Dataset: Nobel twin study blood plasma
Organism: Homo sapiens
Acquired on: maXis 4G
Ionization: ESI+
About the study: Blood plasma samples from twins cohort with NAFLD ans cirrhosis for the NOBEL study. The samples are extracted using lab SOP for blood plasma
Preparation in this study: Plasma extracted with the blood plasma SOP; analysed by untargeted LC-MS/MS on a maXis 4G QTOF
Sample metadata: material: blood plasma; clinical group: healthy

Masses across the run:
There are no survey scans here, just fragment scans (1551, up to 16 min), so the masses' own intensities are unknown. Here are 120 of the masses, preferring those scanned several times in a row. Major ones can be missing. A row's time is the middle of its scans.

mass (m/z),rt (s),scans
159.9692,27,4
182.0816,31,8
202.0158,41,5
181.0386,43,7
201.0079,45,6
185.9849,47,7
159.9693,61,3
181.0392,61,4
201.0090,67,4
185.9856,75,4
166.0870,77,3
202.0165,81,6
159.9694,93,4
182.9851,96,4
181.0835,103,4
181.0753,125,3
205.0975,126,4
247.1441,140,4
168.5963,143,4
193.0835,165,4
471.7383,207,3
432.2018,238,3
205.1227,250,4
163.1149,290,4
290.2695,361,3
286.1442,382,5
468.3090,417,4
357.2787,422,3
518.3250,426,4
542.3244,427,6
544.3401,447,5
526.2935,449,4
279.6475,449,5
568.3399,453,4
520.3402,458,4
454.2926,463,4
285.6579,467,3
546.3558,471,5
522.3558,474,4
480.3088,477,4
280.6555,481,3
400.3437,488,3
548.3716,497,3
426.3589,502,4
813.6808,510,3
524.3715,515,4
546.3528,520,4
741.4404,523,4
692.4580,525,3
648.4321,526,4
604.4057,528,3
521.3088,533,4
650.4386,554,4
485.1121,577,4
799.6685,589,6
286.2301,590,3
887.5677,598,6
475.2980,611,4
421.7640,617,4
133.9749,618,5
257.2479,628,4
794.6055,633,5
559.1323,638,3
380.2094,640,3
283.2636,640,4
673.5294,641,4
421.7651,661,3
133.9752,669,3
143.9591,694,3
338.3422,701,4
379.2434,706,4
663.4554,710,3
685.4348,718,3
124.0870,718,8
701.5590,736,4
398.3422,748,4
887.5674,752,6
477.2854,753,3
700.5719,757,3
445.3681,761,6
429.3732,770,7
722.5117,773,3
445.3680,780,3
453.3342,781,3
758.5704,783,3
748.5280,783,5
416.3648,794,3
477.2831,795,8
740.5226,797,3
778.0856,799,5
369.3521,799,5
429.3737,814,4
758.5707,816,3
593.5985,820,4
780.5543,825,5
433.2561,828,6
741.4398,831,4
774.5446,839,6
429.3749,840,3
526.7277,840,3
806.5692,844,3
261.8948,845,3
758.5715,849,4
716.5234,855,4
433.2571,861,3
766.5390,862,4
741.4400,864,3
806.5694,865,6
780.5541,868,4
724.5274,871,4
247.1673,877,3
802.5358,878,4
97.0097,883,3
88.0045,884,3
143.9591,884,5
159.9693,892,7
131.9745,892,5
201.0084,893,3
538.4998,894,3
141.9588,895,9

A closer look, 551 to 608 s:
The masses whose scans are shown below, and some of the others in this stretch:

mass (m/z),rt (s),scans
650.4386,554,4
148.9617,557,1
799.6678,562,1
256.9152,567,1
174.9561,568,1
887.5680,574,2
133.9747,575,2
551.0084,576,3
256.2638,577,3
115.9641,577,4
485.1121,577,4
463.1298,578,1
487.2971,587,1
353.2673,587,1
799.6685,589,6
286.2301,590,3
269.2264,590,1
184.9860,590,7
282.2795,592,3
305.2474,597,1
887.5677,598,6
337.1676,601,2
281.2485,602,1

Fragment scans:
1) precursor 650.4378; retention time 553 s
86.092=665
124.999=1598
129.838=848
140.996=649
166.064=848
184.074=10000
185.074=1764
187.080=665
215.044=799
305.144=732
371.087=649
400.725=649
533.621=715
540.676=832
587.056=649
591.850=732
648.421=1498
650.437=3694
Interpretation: Ion C33H65NO9P+, likely [M+H]+ of C33H64NO9P; structure open. Likely class: Glycerophospholipids.
Peak assignments:
m/z 650.437 C33H65NO9P+ precursor
m/z 184.074 C5H15NO4P+

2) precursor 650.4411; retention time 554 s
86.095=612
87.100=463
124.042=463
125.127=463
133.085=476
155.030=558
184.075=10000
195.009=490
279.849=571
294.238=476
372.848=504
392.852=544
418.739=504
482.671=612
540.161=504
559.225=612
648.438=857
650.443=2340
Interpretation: Likely the lipid PC 25:1;O (C33H64NO9P, [M+H]+).
Peak assignments:
m/z 184.075 C12H10NO+

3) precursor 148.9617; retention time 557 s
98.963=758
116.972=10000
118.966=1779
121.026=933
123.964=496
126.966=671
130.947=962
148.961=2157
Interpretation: Tentative composition CH3NaO5P+. This scan alone may not settle the call.

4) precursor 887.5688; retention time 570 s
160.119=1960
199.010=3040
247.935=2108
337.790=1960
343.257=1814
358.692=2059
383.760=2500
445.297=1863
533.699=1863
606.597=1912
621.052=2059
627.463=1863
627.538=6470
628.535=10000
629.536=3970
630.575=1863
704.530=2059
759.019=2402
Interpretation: Tentative composition C47H84O13P+. This scan alone may not settle the call.

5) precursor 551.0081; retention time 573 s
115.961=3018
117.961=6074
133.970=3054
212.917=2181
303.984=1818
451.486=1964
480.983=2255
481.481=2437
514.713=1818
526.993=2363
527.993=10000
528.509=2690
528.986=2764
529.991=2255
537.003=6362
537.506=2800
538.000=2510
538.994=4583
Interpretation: Unknown.

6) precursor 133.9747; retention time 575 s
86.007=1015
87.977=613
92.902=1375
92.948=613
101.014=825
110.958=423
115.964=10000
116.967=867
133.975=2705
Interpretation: Likely inorganic or metal-containing ion.

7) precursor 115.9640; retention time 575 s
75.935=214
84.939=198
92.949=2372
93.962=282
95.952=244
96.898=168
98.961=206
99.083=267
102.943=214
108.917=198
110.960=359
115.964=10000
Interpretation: Likely inorganic or metal-containing ion.

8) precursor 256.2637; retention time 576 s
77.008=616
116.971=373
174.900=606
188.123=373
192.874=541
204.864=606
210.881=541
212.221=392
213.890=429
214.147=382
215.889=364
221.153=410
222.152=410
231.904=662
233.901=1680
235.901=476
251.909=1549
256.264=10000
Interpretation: Tentative composition C16H34NO+.

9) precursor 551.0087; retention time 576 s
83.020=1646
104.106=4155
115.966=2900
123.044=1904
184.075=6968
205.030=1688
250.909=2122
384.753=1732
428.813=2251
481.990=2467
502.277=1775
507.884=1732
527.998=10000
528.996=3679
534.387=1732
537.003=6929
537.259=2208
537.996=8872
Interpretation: Unassigned.

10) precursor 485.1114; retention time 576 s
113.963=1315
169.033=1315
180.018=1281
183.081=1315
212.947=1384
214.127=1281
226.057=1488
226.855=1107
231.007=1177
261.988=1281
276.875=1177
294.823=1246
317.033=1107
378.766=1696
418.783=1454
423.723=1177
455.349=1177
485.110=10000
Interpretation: Tentative composition C23H21F3N2NaO3S+. This ion alone may not settle the call.

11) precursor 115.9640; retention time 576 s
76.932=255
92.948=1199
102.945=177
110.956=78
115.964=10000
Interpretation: Likely inorganic or metal-containing ion.

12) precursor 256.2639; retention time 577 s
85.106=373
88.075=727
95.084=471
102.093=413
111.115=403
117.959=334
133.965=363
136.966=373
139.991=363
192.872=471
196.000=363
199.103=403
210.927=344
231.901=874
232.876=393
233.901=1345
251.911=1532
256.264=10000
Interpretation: Tentative composition C16H34NO+.

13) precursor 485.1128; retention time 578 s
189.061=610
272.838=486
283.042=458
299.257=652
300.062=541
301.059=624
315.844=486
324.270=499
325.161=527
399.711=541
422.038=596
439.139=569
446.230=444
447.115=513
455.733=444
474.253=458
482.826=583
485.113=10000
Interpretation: Tentative composition C23H21F3N2NaO3S+. This ion alone may not settle the call.

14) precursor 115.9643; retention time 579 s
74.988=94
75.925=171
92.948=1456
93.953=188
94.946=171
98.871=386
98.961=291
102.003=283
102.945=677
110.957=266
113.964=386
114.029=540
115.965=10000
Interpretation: Likely inorganic or metal-containing ion.

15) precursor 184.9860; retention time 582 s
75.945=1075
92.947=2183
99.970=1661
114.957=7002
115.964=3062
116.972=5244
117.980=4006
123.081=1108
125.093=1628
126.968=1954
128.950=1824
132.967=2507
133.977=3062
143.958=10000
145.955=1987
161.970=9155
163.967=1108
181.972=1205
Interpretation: Likely inorganic or metal-containing ion.

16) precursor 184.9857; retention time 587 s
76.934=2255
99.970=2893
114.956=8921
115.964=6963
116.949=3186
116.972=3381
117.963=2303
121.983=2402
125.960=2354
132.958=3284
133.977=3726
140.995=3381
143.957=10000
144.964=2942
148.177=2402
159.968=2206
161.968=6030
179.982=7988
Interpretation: Likely inorganic or metal-containing ion.

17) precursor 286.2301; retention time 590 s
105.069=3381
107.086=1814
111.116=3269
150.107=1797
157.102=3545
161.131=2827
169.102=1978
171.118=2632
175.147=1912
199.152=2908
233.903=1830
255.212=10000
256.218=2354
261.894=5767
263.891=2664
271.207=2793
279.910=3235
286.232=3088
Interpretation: Not annotated.

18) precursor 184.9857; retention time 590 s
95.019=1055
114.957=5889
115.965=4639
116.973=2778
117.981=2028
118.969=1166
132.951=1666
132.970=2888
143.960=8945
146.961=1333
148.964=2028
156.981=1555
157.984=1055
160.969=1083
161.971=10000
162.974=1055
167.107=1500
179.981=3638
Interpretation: Likely inorganic or metal-containing ion.

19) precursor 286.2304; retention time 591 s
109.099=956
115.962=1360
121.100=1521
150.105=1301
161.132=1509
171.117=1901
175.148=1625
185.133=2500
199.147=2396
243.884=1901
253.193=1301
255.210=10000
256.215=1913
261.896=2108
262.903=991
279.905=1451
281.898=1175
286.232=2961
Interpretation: Unknown.

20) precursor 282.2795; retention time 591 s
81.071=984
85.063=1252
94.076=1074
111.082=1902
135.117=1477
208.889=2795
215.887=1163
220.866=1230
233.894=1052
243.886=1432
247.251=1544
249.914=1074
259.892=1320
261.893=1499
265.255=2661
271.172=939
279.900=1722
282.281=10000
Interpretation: No confident match or formula.

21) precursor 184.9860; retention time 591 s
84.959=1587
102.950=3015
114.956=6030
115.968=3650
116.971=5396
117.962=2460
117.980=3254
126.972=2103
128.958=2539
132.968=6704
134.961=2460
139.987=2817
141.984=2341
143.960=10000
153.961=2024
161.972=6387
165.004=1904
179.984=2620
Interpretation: Likely inorganic or metal-containing ion.

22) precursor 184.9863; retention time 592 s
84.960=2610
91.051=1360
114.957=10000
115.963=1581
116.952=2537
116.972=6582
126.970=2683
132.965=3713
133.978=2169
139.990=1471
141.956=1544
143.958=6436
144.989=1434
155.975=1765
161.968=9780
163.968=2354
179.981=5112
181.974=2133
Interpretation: Likely inorganic or metal-containing ion.

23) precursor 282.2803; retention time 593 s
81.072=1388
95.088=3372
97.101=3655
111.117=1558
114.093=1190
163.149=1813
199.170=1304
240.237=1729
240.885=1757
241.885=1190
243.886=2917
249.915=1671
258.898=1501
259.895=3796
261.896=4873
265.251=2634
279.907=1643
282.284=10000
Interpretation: No annotation.

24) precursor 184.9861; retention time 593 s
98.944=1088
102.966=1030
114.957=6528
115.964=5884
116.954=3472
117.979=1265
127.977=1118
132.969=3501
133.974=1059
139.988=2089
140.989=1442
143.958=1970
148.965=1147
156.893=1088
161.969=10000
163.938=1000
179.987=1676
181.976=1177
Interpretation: Likely inorganic or metal-containing ion. This scan alone may not settle the call.

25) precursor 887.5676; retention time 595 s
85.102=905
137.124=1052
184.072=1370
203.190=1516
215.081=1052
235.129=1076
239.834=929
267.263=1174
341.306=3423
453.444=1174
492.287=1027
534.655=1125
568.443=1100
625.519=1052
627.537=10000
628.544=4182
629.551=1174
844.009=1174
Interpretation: Tentatively the lipid PI 38:4 (C47H83O13P, [M+H]+).
Peak assignments:
m/z 629.551 C41H73O4+
m/z 628.544 C41H72O4+•
m/z 627.537 C41H71O4+
m/z 453.444 C33H57+
m/z 341.306 C21H41O3+
m/z 85.102 C6H13+

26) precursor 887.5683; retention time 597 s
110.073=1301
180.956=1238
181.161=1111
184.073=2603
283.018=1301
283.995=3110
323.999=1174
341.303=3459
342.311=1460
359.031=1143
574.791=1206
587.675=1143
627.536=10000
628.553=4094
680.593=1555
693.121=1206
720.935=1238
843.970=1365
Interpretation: Ion C47H84O13P+, likely [M+H]+ of C47H83O13P; structure open. This scan alone may not settle the call.
Peak assignments:
m/z 627.536 C41H71O4+
m/z 359.031 C17H12O7P+

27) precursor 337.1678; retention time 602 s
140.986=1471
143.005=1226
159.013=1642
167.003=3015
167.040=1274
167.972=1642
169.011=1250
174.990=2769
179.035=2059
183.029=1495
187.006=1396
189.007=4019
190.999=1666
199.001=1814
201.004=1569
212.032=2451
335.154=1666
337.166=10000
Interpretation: Likely metal adduct ion. This scan alone may not settle the call.

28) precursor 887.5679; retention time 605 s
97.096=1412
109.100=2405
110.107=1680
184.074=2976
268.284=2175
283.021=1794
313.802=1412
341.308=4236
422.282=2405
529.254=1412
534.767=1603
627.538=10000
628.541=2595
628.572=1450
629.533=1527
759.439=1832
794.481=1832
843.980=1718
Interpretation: Tentative composition C47H84O13P+. This scan alone may not settle the call.

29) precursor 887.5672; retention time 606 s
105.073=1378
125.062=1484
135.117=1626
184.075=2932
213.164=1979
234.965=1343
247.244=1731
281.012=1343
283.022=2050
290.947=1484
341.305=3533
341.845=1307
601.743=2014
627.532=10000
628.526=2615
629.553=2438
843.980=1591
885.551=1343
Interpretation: Tentatively the lipid PI 38:4 (C47H83O13P, [M+H]+).

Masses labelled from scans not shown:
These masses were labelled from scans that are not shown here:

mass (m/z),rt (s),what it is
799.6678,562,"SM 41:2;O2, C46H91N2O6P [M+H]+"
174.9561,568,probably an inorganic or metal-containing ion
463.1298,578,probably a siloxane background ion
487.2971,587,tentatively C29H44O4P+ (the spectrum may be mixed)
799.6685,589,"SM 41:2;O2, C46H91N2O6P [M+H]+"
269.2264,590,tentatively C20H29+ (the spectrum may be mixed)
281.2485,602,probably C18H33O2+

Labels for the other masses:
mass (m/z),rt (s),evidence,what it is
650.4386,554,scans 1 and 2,"likely PC 25:1;O, C33H64NO9P [M+H]+"
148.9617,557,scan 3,tentatively CH3NaO5P+
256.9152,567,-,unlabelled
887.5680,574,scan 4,tentatively C47H84O13P+
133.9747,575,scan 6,probably an inorganic or metal-containing ion
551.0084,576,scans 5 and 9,unlabelled
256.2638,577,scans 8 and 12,tentatively C16H34NO+
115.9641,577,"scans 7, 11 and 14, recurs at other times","probably an inorganic or metal-containing ion (perhaps background, or a peak's tail)"
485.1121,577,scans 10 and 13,tentatively C23H21F3N2NaO3S+
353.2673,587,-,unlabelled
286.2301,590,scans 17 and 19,unlabelled
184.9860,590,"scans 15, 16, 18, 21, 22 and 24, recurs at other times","probably an inorganic or metal-containing ion (perhaps background, or a peak's tail)"
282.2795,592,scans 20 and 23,unlabelled
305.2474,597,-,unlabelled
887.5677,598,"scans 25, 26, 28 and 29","tentatively PI 38:4, C47H83O13P [M+H]+"
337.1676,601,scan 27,probably a metal adduct ion